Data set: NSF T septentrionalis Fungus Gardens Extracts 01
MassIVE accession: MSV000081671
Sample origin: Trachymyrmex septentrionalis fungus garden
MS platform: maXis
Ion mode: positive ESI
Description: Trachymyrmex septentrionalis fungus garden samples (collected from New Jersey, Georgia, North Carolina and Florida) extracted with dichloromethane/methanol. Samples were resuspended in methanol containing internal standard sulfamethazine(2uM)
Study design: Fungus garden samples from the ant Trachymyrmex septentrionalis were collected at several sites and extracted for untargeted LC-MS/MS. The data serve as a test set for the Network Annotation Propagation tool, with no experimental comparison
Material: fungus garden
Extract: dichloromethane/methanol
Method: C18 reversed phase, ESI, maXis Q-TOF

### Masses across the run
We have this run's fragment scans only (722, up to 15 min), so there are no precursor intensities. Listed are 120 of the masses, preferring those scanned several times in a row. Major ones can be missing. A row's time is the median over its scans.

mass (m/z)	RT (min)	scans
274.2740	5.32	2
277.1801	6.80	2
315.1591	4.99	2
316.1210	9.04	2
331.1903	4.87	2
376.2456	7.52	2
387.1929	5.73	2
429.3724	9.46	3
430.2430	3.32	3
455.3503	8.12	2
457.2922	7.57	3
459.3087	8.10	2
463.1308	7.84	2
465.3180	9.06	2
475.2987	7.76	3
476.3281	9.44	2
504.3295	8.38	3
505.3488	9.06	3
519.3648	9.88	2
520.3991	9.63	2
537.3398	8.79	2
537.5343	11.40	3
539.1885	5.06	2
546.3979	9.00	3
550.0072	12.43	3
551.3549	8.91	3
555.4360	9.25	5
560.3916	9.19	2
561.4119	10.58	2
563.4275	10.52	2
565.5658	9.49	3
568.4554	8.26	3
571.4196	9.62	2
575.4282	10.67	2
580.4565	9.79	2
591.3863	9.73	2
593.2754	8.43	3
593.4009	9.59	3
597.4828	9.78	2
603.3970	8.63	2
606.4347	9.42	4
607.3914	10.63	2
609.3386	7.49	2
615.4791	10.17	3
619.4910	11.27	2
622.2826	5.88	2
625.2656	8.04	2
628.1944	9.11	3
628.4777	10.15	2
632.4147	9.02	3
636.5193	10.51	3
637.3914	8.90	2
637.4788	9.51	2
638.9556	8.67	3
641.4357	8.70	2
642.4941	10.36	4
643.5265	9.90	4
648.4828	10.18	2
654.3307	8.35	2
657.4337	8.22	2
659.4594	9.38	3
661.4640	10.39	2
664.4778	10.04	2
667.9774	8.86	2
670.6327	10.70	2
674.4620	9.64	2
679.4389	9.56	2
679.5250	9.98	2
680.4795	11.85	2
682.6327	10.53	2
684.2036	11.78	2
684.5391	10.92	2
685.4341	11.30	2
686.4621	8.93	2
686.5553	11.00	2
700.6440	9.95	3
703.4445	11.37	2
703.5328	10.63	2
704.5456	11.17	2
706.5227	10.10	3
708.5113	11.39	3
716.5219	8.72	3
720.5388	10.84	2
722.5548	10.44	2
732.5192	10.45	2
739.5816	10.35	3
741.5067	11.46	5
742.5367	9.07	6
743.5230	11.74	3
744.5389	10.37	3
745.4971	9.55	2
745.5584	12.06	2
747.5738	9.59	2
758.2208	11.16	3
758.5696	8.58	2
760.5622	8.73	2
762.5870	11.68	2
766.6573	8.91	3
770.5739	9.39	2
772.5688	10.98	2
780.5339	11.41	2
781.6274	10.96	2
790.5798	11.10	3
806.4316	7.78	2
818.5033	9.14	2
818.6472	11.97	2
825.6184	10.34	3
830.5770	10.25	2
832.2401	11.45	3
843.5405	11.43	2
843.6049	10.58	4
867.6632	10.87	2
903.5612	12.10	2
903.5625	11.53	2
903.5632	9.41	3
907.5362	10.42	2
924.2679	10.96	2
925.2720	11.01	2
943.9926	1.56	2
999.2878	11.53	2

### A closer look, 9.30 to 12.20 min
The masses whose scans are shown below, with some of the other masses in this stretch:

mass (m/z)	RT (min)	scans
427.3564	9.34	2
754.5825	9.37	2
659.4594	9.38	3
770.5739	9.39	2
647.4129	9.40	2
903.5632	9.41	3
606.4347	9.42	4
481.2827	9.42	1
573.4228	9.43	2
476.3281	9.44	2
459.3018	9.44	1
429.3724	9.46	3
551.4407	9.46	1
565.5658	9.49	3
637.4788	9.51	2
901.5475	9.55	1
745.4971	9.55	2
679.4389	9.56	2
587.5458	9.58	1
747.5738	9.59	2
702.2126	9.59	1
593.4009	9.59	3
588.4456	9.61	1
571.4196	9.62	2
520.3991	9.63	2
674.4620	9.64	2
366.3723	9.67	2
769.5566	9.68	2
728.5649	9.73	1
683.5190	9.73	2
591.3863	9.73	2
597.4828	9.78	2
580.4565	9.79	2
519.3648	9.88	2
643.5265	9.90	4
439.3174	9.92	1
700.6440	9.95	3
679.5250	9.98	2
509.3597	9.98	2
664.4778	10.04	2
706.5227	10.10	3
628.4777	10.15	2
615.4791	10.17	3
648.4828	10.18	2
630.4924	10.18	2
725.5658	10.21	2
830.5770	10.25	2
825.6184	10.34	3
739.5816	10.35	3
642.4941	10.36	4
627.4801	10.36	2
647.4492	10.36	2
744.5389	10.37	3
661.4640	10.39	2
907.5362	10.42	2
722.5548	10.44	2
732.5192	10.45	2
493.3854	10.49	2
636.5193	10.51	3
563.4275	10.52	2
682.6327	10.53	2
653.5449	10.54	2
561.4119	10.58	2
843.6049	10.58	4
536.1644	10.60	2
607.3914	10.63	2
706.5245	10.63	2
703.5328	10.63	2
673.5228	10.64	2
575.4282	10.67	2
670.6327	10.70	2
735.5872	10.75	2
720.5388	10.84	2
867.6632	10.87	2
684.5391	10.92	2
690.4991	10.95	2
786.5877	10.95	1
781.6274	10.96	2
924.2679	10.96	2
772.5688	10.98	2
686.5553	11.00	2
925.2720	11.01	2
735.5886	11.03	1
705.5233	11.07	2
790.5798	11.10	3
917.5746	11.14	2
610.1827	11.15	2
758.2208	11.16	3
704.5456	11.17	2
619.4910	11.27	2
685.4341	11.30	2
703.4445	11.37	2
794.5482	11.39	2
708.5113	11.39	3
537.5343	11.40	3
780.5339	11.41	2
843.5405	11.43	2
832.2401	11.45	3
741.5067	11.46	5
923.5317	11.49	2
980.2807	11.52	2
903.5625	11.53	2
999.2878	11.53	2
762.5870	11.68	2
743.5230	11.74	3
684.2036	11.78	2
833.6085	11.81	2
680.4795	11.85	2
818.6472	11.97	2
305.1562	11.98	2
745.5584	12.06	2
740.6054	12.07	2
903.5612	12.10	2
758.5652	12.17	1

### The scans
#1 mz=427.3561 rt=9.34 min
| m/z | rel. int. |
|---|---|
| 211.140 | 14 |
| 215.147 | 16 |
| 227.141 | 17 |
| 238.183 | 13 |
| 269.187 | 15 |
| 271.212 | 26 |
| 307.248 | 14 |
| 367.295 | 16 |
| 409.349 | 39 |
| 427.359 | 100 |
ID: Best ion formula, uncertain: C29H47O2+. Much of the strong signal is not assigned to this ion.

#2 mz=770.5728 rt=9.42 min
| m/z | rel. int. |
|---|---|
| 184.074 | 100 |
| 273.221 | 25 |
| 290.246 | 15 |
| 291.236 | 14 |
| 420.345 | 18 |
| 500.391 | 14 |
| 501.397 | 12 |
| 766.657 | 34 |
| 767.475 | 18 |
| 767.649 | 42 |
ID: Best ion formula, uncertain: C43H81NO8P+. Estimated probability 0.82. Class: Glycerophospholipids. A better scan would help confirm this.
Assigned peaks: m/z 184.074 C5H15NO4P+ | m/z 273.221 C19H29O+ | m/z 420.345 C26H46NO3+

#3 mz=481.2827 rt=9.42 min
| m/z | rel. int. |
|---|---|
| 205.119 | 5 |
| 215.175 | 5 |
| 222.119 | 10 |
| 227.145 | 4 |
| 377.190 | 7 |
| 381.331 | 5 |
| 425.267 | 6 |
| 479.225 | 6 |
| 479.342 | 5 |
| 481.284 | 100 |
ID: Best ion formula, uncertain: C28H43NaO3P+. This ion alone may not settle the call.

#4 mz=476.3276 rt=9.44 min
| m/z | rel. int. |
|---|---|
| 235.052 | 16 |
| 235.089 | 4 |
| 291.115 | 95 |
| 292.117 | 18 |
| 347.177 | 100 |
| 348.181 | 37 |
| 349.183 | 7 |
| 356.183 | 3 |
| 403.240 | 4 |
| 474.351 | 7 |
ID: Best ion formula, uncertain: C30H42N3O2+. A better scan would help confirm this.

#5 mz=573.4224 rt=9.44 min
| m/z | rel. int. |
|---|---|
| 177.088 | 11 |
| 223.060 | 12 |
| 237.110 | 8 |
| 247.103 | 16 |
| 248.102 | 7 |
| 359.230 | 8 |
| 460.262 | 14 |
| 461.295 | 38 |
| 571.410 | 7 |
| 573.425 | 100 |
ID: Best ion formula, uncertain: C32H58N2NaO5+. This ion alone may not settle the call.

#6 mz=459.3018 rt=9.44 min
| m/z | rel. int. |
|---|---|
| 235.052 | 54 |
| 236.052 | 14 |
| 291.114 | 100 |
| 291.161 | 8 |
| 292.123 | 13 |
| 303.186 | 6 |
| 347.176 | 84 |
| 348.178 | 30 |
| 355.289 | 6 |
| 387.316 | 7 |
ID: C28H44O3P+; most likely C28H43O3P as [M+H]+. No structure assigned. Estimated probability 0.90. Class: Benzene and substituted derivatives.
Candidates for C28H43O3P [M+H]+, with the chance of each: bis(2,4-ditert-butylphenyl) hydrogen phosphite, CC(C)(C)c1ccc(OP(O)Oc2ccc(C(C)(C)C)cc2C(C)(C)C)c(C(C)(C)C)c1 0.49 | bis(3,5-ditert-butylphenyl) hydrogen phosphite, CC(C)(C)c1cc(OP(O)Oc2cc(C(C)(C)C)cc(C(C)(C)C)c2)cc(C(C)(C)C)c1 0.03 | bis(3,4-ditert-butylphenyl) hydrogen phosphite, CC(C)(C)c1ccc(OP(O)Oc2ccc(C(C)(C)C)c(C(C)(C)C)c2)cc1C(C)(C)C 0.03 | something else 0.45
Assigned peaks: m/z 235.052 C12H12O3P+ | m/z 291.114 C16H20O3P+ loss of C12H24 | m/z 292.123 C16H21O3P+• | m/z 347.176 C20H28O3P+ loss of C8H16

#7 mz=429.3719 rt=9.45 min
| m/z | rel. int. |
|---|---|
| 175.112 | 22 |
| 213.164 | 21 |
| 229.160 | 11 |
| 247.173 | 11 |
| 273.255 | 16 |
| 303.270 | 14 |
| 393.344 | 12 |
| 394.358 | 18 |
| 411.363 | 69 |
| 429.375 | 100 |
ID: Ion formula C29H49O2+; adduct and structure open.

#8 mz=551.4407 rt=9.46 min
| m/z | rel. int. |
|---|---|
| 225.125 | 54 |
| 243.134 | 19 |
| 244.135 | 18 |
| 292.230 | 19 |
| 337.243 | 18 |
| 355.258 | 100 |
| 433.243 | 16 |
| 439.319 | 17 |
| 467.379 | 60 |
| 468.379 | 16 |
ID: Best ion formula, uncertain: C32H59N2O5+. A better scan would help confirm this.

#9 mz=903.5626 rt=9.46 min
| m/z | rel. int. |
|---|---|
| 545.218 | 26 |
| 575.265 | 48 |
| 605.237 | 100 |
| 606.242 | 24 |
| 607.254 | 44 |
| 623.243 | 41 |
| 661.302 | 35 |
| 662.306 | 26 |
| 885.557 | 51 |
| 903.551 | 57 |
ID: C55H75N4O7+; most likely C55H74N4O7 as [M+H]+. No structure assigned. A better scan would help confirm this. Estimated probability 0.78.
Assigned peaks: m/z 545.218 C33H29N4O4+ | m/z 575.265 C35H35N4O4+ | m/z 605.237 C35H33N4O6+ | m/z 607.254 C35H35N4O6+ | m/z 661.302 C39H41N4O6+ | m/z 662.306 C39H42N4O6+•

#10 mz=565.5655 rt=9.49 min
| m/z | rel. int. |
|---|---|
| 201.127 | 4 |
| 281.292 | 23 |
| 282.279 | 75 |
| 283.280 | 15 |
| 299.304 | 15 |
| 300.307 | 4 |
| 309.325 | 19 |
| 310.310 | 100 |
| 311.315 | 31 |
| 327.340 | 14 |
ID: Likely N-[2-(hexadecanoylamino)ethyl]octadecanamide, CCCCCCCCCCCCCCCCCC(=O)NCCNC(=O)CCCCCCCCCCCCCCC or a close isomer (C36H72N2O2, [M+H]+). Estimated probability 0.73. Class: Fatty Acyls. A better scan would help confirm this.
Assigned peaks: m/z 282.279 C18H36NO+ | m/z 309.325 C20H41N2+ | m/z 310.310 C20H40NO+

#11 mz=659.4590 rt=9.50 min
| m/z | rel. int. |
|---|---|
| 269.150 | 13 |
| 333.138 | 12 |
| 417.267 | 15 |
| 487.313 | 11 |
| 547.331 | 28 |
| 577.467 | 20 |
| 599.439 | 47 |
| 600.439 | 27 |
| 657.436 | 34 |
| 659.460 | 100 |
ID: C36H64N2NaO7+; most likely C36H64N2O7 as [M+Na]+. No structure assigned. Estimated probability 0.83. Class: Carboxylic acids and derivatives. A better scan would help confirm this.
Assigned peaks: m/z 487.313 C26H44N2NaO5+ loss of C10H20O2 | m/z 599.439 C34H60N2NaO5+ loss of C2H4O2 | m/z 659.460 C36H64N2NaO7+ (precursor)

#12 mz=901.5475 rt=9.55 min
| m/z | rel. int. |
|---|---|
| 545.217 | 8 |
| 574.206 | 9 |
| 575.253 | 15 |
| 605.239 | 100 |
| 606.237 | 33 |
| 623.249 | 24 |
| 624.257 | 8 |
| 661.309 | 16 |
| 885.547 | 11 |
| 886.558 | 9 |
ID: C55H73N4O7+; most likely C55H72N4O7 as [M+H]+. No structure assigned. Estimated probability 0.76. Class: Tetrapyrroles and derivatives.
Candidates for C55H72N4O7 [M+H]+, with the chance of each: C=Cc1c(C)c2cc3nc(c4c5[nH]c(cc6nc(cc1[nH]2)C(C=O)=C6CC)c(C)c5C(=O)C4(O)C(=O)OC)C(CCC(=O)OCC=C(C)CCCC(C)CCCC(C)CCCC(C)C)C3C 0.52 | something else 0.48
Assigned peaks: m/z 545.217 C33H29N4O4+ | m/z 575.253 C36H35N2O5+ | m/z 605.239 C35H33N4O6+ | m/z 606.237 C36H34N2O7+• | m/z 623.249 C35H35N4O7+

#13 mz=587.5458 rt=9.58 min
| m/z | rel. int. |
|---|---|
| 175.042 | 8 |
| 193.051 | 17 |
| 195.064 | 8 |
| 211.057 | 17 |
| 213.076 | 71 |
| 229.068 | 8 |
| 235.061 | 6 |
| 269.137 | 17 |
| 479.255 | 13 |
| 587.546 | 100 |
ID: Best ion formula, uncertain: C36H72N2NaO2+. This ion alone may not settle the call.

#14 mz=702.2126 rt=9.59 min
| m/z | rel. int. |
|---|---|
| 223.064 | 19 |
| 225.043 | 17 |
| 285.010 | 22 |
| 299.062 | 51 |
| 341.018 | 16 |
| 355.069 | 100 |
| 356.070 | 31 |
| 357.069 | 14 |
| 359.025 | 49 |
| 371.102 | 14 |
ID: Reads as siloxane background ion. Estimated probability 0.95.

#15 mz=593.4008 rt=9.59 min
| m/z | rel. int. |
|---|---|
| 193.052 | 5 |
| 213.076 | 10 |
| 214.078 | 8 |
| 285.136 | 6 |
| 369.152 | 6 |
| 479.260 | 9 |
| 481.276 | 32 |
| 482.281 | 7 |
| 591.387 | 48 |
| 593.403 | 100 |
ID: C32H58NaO8+; most likely C32H58O8 as [M+Na]+. No structure assigned.

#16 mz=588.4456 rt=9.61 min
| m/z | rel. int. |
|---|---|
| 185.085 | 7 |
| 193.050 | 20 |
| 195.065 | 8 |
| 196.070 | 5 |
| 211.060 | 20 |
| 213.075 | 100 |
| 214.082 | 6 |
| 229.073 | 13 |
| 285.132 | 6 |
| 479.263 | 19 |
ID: Elutes with scan 15, and the two masses fit one molecule, C32H58O8, as [M+Na]+ there and [M+NH4]+ here. So this ion is probably C32H62NO8+.
Assigned peaks: m/z 193.050 C10H9O4+ | m/z 195.065 C10H11O4+ | m/z 211.060 C10H11O5+ | m/z 213.075 C10H13O5+ | m/z 285.132 C14H21O6+

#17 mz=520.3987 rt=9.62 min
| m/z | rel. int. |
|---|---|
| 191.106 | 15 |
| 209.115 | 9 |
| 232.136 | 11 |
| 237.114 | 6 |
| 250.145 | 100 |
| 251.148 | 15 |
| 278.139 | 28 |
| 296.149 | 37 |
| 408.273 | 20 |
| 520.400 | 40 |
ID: Best ion formula, uncertain: C31H54NO5+. A better scan would help confirm this. Estimated probability 0.77.
Assigned peaks: m/z 191.106 C12H15O2+ | m/z 250.145 C14H20NO3+ | m/z 278.139 C15H20NO4+ | m/z 296.149 C15H22NO5+ | m/z 408.273 C23H38NO5+ loss of C8H16 | m/z 520.400 C31H54NO5+ (precursor)

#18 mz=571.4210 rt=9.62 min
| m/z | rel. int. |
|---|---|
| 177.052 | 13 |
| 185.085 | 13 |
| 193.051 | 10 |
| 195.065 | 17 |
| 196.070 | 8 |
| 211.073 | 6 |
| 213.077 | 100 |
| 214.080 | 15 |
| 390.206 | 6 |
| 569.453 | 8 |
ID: Elutes with scan 15, and together they fit one molecule, C32H58O8, as [M+Na]+ there and [M+H]+ here. So this ion is probably C32H59O8+.

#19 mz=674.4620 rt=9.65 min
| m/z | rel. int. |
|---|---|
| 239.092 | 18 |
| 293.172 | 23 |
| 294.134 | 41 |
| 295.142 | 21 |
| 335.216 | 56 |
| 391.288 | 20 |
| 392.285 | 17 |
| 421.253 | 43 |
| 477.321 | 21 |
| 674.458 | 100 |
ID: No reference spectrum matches. No formula scored well.

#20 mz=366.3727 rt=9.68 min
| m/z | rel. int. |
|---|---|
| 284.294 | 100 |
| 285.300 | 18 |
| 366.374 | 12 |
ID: Tentatively N-cyclohexyloctadecanamide, CCCCCCCCCCCCCCCCCC(=O)NC1CCCCC1 or a related isomer (C24H47NO, [M+H]+). Estimated probability 0.66.
Assigned peaks: m/z 284.294 C18H38NO+ loss of C6H10 | m/z 366.374 C24H48NO+ (precursor)

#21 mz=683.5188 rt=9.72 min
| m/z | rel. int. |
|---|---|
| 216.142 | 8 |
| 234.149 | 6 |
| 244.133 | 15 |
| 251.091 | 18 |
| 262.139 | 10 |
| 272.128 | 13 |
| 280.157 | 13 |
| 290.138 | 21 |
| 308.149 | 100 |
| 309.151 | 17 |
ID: Best ion formula, uncertain: C38H71N2O8+. This ion alone may not settle the call. Estimated probability 0.70.
Assigned peaks: m/z 234.149 C14H20NO2+ | m/z 244.133 C15H18NO2+ | m/z 251.091 C13H15O5+ | m/z 272.128 C16H18NO3+ | m/z 280.157 C18H20N2O+• | m/z 290.138 C16H20NO4+ | m/z 308.149 C16H22NO5+

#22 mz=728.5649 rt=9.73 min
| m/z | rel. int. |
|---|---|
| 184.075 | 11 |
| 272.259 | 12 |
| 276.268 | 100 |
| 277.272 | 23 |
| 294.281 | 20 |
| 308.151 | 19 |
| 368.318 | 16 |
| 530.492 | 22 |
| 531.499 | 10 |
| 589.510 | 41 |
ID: Best ion formula, uncertain: C41H78NO9+. A better scan would help confirm this. Estimated probability 0.74.
Assigned peaks: m/z 184.075 C12H10NO+ | m/z 272.259 C16H34NO2+ | m/z 276.268 C19H34N+ | m/z 530.492 C35H64NO2+ loss of C6H14O7 | m/z 531.499 C32H67O5+ loss of C9H11NO4

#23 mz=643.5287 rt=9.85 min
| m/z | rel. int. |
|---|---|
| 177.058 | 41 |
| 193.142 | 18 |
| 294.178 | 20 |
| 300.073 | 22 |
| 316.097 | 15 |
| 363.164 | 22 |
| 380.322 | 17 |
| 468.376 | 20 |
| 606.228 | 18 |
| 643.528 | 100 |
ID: Best ion formula, uncertain: C41H71O5+. A better scan would help confirm this. Much of the strong signal is not assigned to this ion.

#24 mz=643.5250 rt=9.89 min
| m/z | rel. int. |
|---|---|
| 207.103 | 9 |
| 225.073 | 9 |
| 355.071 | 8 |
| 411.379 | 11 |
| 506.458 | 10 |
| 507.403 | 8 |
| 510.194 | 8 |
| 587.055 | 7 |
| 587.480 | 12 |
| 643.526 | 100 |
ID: Best ion formula, uncertain: C39H72NaO5+. This ion alone may not settle the call.

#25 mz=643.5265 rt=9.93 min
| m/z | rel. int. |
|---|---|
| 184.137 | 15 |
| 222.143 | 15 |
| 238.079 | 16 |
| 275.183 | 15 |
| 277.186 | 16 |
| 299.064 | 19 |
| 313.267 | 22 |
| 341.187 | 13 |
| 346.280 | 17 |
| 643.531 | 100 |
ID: Best ion formula, uncertain: C41H71O5+. A better scan would help confirm this. Much of the strong signal is not assigned to this ion.

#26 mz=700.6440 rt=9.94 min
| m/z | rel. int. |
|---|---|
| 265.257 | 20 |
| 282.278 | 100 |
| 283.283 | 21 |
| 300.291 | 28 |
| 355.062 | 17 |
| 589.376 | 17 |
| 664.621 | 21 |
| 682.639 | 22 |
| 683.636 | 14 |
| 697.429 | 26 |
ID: A weak lead: Cer 42:0;O5, C42H85NO6, [M+H]+.

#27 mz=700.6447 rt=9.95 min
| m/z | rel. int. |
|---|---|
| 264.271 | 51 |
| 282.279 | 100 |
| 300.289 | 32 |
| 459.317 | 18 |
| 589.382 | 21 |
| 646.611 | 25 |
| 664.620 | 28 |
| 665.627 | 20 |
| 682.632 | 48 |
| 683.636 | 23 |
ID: C42H86NO6+; most likely C42H85NO6 as [M+H]+. No structure assigned. Estimated probability 0.94. Class: Sphingolipids.
Assigned peaks: m/z 282.279 C18H36NO+ | m/z 300.289 C18H38NO2+ | m/z 646.611 C42H80NO3+ loss of 3 H2O | m/z 664.620 C42H82NO4+ loss of 2 H2O | m/z 682.632 C42H84NO5+ loss of H2O

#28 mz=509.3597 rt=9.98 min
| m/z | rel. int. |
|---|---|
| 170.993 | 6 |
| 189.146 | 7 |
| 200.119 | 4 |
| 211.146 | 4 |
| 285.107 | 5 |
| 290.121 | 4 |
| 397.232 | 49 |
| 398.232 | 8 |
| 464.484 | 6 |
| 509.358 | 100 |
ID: Best ion formula, uncertain: C31H50NaO4+. This ion alone may not settle the call.

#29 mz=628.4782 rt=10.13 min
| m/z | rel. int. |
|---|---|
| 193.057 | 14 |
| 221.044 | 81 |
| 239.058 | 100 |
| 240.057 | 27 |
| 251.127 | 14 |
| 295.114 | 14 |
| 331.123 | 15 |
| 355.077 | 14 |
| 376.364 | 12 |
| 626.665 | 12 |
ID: Best ion formula, uncertain: C35H66NO8+. A better scan would help confirm this.

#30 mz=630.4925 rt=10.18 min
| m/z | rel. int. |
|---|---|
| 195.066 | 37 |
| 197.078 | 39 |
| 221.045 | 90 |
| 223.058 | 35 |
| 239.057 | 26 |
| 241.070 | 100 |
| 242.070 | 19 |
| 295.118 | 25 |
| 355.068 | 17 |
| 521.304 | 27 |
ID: Best ion formula, uncertain: C35H68NO8+. A better scan would help confirm this.

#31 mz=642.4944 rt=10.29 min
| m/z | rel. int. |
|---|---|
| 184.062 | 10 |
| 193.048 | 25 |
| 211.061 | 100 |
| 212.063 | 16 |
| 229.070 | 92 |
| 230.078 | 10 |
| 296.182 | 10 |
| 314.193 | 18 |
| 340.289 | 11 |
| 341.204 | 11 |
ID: Best ion formula, uncertain: C36H68NO8+. This ion alone may not settle the call. Estimated probability 0.56.
Assigned peaks: m/z 193.048 C10H9O4+ | m/z 229.070 C10H13O6+ | m/z 230.078 C10H14O6+•

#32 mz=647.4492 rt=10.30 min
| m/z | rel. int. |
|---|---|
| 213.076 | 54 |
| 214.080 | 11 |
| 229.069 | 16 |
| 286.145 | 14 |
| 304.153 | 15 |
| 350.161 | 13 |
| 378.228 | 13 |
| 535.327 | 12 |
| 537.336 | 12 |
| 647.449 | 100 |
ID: Best ion formula, uncertain: C36H64NaO8+. A better scan would help confirm this.

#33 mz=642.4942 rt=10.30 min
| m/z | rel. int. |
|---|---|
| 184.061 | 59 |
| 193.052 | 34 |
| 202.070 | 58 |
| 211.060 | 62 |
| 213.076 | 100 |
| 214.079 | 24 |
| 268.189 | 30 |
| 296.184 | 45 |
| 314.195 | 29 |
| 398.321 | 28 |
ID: Best ion formula, uncertain: C36H68NO8+. This ion alone may not settle the call. Estimated probability 0.65.
Assigned peaks: m/z 193.052 C13H7NO+• | m/z 202.070 C8H12NO5+ | m/z 211.060 C10H11O5+ | m/z 213.076 C10H13O5+ | m/z 314.195 C16H28NO5+

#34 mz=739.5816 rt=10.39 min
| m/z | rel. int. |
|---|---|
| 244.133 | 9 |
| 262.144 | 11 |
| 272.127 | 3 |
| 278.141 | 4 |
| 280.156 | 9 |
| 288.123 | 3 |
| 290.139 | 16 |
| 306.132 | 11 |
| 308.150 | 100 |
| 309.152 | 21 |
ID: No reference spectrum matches. Ranked ion formulas (unconfirmed): C42H79N2O8+, score 0.45.

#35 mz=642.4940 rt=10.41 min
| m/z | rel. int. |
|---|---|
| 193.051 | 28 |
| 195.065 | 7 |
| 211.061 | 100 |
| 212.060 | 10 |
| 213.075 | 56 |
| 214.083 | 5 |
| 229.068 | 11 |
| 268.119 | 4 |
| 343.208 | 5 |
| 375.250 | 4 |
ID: Best ion formula, uncertain: C36H68NO8+. This ion alone may not settle the call.

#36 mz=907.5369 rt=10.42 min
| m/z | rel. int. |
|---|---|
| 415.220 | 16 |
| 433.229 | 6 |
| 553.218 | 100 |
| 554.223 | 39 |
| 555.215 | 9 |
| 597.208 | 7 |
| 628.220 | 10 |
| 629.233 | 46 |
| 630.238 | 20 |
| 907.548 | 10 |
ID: Best ion formula, uncertain: C55H72N4NaO6+. A better scan would help confirm this. Estimated probability 0.71.
Assigned peaks: m/z 415.220 C21H32N2NaO5+ | m/z 597.208 C34H30N4NaO5+

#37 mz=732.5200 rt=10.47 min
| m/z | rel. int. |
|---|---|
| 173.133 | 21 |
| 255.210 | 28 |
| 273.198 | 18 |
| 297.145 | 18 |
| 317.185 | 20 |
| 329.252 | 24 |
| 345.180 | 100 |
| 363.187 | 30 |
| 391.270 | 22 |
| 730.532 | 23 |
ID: Best ion formula, uncertain: C46H70NO6+. A better scan would help confirm this. Much of the strong signal is not assigned to this ion.

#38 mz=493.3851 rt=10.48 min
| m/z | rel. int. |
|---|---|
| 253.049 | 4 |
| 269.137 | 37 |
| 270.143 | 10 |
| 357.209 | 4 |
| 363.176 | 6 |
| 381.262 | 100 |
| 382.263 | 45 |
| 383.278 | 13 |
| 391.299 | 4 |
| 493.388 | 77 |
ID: C28H54NaO5+; most likely C28H54O5 as [M+Na]+. No structure assigned. Estimated probability 0.81.
Candidates for C28H54O5 [M+Na]+, with the chance of each: 2-ethylhexyl 6-[6-(2-ethylhexoxy)-6-oxohexoxy]hexanoate, CCCCC(CC)COC(=O)CCCCCOCCCCCC(=O)OCC(CC)CCCC 0.21 | CCCCC(CC)COC(=O)CC(OCC(CC)CCCC)C(=O)OCC(CC)CCCC (in silico) 0.03 | something else 0.76
Assigned peaks: m/z 381.262 C20H38NaO5+ loss of C8H16 | m/z 493.388 C28H54NaO5+ (precursor)

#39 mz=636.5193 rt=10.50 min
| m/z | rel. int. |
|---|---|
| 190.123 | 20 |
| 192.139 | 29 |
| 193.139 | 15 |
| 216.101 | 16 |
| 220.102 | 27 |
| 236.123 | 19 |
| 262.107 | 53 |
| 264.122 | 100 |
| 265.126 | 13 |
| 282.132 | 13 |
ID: Best ion formula, uncertain: C38H70NO6+. A better scan would help confirm this. Estimated probability 0.76.
Assigned peaks: m/z 190.123 C12H16NO+ | m/z 192.139 C12H18NO+ | m/z 216.101 C13H14NO2+ | m/z 262.107 C14H16NO4+ | m/z 264.122 C14H18NO4+ | m/z 282.132 C14H20NO5+

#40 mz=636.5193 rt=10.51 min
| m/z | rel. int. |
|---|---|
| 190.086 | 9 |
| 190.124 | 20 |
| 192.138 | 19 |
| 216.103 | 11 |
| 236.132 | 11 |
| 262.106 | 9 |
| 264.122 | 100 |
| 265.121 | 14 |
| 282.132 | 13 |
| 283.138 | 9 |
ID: Best ion formula, uncertain: C38H70NO6+. A better scan would help confirm this. Estimated probability 0.76.
Assigned peaks: m/z 190.086 C11H12NO2+ | m/z 192.138 C12H18NO+ | m/z 262.106 C14H16NO4+ | m/z 264.122 C14H18NO4+

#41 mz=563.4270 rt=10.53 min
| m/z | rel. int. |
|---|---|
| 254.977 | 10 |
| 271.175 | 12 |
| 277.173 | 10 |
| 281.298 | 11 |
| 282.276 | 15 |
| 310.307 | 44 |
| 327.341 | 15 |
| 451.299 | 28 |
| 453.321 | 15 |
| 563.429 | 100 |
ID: Best ion formula, uncertain: C32H60NaO6+. A better scan would help confirm this.

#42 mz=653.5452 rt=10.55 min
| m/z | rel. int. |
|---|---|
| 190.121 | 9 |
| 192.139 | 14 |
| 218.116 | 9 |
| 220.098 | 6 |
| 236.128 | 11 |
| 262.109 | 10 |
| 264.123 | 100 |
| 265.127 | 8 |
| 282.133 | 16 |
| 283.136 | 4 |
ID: Best ion formula, uncertain: C38H73N2O6+. This ion alone may not settle the call. Estimated probability 0.71.
Assigned peaks: m/z 192.139 C12H18NO+ | m/z 218.116 C13H16NO2+ | m/z 236.128 C13H18NO3+ | m/z 264.123 C14H18NO4+ | m/z 282.133 C14H20NO5+

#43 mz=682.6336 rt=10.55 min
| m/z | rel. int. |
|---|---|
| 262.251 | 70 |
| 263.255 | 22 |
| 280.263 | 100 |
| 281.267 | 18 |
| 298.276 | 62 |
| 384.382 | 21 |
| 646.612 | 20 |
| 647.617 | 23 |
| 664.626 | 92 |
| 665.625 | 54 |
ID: Ion formula C42H84NO5+; adduct and structure open. A better scan would help confirm this.

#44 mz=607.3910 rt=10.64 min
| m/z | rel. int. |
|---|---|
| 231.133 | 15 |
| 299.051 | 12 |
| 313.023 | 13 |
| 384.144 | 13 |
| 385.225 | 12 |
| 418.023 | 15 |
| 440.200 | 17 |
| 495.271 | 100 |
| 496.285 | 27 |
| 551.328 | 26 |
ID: Best ion formula, uncertain: C38H56O4P+. A better scan would help confirm this. Much of the strong signal is not assigned to this ion.

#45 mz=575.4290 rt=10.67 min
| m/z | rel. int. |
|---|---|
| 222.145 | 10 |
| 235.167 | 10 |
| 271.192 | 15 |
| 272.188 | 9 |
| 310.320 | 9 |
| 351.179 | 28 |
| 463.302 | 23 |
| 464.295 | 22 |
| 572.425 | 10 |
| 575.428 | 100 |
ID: Best ion formula, uncertain: C33H60NaO6+. A better scan would help confirm this.

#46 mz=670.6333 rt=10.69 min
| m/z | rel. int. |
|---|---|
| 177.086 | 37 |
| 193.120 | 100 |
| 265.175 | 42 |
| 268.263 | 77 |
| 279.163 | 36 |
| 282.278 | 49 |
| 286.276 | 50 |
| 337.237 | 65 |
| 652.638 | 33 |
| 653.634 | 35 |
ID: Best ion formula, uncertain: C41H84NO5+.

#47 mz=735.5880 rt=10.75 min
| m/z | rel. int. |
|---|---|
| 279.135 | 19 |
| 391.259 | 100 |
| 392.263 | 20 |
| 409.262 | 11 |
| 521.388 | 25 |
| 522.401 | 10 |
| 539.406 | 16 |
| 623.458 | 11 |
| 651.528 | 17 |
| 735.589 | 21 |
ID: Best ion formula, uncertain: C43H79N2O7+. Estimated probability 0.59.
Assigned peaks: m/z 279.135 C14H19N2O4+ | m/z 391.259 C22H35N2O4+ | m/z 522.401 C30H54N2O5+• | m/z 539.406 C30H55N2O6+ loss of C13H24O | m/z 651.528 C38H71N2O6+ loss of C5H8O | m/z 735.589 C43H79N2O7+ (precursor)

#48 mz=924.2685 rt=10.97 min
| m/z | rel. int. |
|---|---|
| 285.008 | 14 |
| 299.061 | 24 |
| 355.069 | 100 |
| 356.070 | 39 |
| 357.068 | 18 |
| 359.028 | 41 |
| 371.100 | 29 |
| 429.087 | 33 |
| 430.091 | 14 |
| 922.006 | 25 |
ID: Reads as siloxane background ion. Estimated probability 0.95.

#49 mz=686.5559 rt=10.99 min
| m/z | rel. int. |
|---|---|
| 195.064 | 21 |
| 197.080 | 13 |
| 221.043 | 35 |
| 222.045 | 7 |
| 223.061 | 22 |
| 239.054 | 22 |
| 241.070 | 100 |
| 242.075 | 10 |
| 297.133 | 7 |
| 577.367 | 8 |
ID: Best ion formula, uncertain: C39H76NO8+. A better scan would help confirm this. Estimated probability 0.78.
Assigned peaks: m/z 195.064 C10H11O4+ | m/z 197.080 C10H13O4+ | m/z 239.054 C11H11O6+ | m/z 241.070 C11H13O6+ | m/z 297.133 C15H21O6+

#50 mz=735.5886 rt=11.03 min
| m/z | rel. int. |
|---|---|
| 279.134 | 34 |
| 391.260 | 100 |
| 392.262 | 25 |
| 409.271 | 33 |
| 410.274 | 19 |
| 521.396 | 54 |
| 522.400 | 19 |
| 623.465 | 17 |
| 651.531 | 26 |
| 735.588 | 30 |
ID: Best ion formula, uncertain: C43H79N2O7+. Estimated probability 0.59.
Assigned peaks: m/z 279.134 C14H19N2O4+ | m/z 391.260 C22H35N2O4+ | m/z 409.271 C22H37N2O5+ | m/z 521.396 C30H53N2O5+ | m/z 623.465 C35H63N2O7+ loss of C8H16 | m/z 735.588 C43H79N2O7+ (precursor)

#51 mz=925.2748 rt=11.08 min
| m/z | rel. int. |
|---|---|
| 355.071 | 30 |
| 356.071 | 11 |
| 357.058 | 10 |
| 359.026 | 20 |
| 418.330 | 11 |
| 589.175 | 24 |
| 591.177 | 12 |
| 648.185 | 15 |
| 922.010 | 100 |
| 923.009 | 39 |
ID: Reads as siloxane background ion. A better scan would help confirm this. Estimated probability 0.93.

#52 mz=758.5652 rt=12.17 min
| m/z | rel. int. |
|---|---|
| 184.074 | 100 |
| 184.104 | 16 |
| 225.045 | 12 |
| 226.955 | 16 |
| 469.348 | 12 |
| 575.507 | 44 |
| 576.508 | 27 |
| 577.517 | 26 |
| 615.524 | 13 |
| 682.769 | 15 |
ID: phosphatidylcholine; PC 34:2; C42H80NO8P; [M+H]+.
Assigned peaks: m/z 184.074 C5H15NO4P+ | m/z 575.507 C40H65NO+• | m/z 577.517 C37H69O4+ loss of C5H12NO4P

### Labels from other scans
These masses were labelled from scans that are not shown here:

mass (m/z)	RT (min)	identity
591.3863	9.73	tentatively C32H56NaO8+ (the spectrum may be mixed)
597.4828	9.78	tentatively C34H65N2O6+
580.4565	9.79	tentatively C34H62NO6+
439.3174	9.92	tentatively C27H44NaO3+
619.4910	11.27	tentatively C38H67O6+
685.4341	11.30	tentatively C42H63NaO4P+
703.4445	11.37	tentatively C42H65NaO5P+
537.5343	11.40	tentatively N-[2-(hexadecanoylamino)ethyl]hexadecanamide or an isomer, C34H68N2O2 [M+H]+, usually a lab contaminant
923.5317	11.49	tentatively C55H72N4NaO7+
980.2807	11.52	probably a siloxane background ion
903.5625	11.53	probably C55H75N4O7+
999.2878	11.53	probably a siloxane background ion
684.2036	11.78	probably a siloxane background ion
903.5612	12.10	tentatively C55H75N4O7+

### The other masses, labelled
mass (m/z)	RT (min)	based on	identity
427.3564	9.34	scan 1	tentatively C29H47O2+ (the spectrum may be mixed)
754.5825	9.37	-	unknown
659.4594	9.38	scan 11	probably C36H64N2O7 [M+Na]+
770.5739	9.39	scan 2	tentatively C43H81NO8P+
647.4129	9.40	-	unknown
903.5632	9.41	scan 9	probably C55H74N4O7 [M+H]+
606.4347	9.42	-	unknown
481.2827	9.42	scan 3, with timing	probably [M+Na]+ of the molecule that gives 459.3018 (C28H43O3P)
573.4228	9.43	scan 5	tentatively C32H58N2NaO5+
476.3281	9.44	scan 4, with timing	tentatively C30H42N3O2+, though it may just be [M+NH4]+ of the molecule that gives 459.3018 (C28H43O3P)
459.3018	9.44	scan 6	probably C28H43O3P [M+H]+
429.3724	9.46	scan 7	probably C29H49O2+
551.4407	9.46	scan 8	tentatively C32H59N2O5+
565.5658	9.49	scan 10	likely N-[2-(hexadecanoylamino)ethyl]octadecanamide or an isomer, C36H72N2O2 [M+H]+, usually a lab contaminant
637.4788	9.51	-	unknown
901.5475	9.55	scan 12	probably C55H72N4O7 [M+H]+
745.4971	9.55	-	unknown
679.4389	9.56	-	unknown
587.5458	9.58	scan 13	tentatively C36H72N2NaO2+
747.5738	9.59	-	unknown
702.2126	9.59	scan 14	probably a siloxane background ion
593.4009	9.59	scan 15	probably C32H58O8 [M+Na]+
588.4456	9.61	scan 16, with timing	probably [M+NH4]+ of the molecule that gives 593.4009 (C32H58O8)
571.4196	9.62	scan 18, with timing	probably [M+H]+ of the molecule that gives 593.4009 (C32H58O8)
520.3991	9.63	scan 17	tentatively C31H54NO5+
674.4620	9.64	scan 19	unknown
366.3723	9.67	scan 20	tentatively N-cyclohexyloctadecanamide or an isomer, C24H47NO [M+H]+, usually a lab contaminant
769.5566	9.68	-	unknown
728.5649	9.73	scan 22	tentatively C41H78NO9+
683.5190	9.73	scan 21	tentatively C38H71N2O8+
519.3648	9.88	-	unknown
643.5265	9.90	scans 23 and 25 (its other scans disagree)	tentatively C41H71O5+ (the spectrum may be mixed)
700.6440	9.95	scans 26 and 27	tentatively Cer 42:0;O5, C42H85NO6 [M+H]+
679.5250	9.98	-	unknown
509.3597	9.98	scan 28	tentatively C31H50NaO4+
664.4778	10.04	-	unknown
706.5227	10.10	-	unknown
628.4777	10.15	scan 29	tentatively C35H66NO8+
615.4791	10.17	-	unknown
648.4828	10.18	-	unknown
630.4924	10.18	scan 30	tentatively C35H68NO8+
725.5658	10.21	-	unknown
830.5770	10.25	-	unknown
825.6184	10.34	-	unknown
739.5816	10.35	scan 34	unknown
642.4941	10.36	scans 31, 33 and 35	tentatively C36H68NO8+
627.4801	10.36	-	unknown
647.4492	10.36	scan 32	tentatively C36H64NaO8+
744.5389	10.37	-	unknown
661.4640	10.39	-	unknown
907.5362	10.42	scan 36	tentatively C55H72N4NaO6+
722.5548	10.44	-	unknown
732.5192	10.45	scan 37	tentatively C46H70NO6+ (the spectrum may be mixed)
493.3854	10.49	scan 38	probably C28H54O5 [M+Na]+
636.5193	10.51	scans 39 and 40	tentatively C38H70NO6+
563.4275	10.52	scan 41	tentatively C32H60NaO6+
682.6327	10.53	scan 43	probably C42H84NO5+
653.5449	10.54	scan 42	tentatively C38H73N2O6+
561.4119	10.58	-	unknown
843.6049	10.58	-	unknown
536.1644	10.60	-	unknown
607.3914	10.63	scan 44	tentatively C38H56O4P+ (the spectrum may be mixed)
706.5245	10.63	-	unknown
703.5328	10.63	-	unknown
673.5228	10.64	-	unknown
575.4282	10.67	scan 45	tentatively C33H60NaO6+
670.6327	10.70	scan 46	tentatively C41H84NO5+
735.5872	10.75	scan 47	tentatively C43H79N2O7+
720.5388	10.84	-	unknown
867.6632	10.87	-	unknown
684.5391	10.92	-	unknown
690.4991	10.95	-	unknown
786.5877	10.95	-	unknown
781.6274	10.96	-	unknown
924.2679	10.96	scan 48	probably a siloxane background ion
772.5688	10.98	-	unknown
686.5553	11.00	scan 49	tentatively C39H76NO8+
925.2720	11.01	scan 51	probably a siloxane background ion
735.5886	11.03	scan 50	tentatively C43H79N2O7+
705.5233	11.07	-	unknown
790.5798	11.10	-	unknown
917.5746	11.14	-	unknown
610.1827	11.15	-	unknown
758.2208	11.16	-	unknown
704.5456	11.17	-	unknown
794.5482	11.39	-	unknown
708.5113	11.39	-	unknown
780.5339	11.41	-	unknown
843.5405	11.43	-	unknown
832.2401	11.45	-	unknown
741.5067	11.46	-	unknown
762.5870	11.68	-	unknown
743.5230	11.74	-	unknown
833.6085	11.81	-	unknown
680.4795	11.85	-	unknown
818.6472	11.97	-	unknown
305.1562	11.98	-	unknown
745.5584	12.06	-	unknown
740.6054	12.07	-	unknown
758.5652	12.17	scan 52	PC 34:2, C42H80NO8P [M+H]+

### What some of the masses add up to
- At 9.44 min, 2 masses probably come from one molecule, C28H43O3P: 459.3018 [M+H]+ and 481.2827 [M+Na]+.
- At 9.59 min, 3 masses probably come from one molecule, C32H58O8: 593.4009 [M+Na]+, 571.4196 [M+H]+ and 588.4456 [M+NH4]+.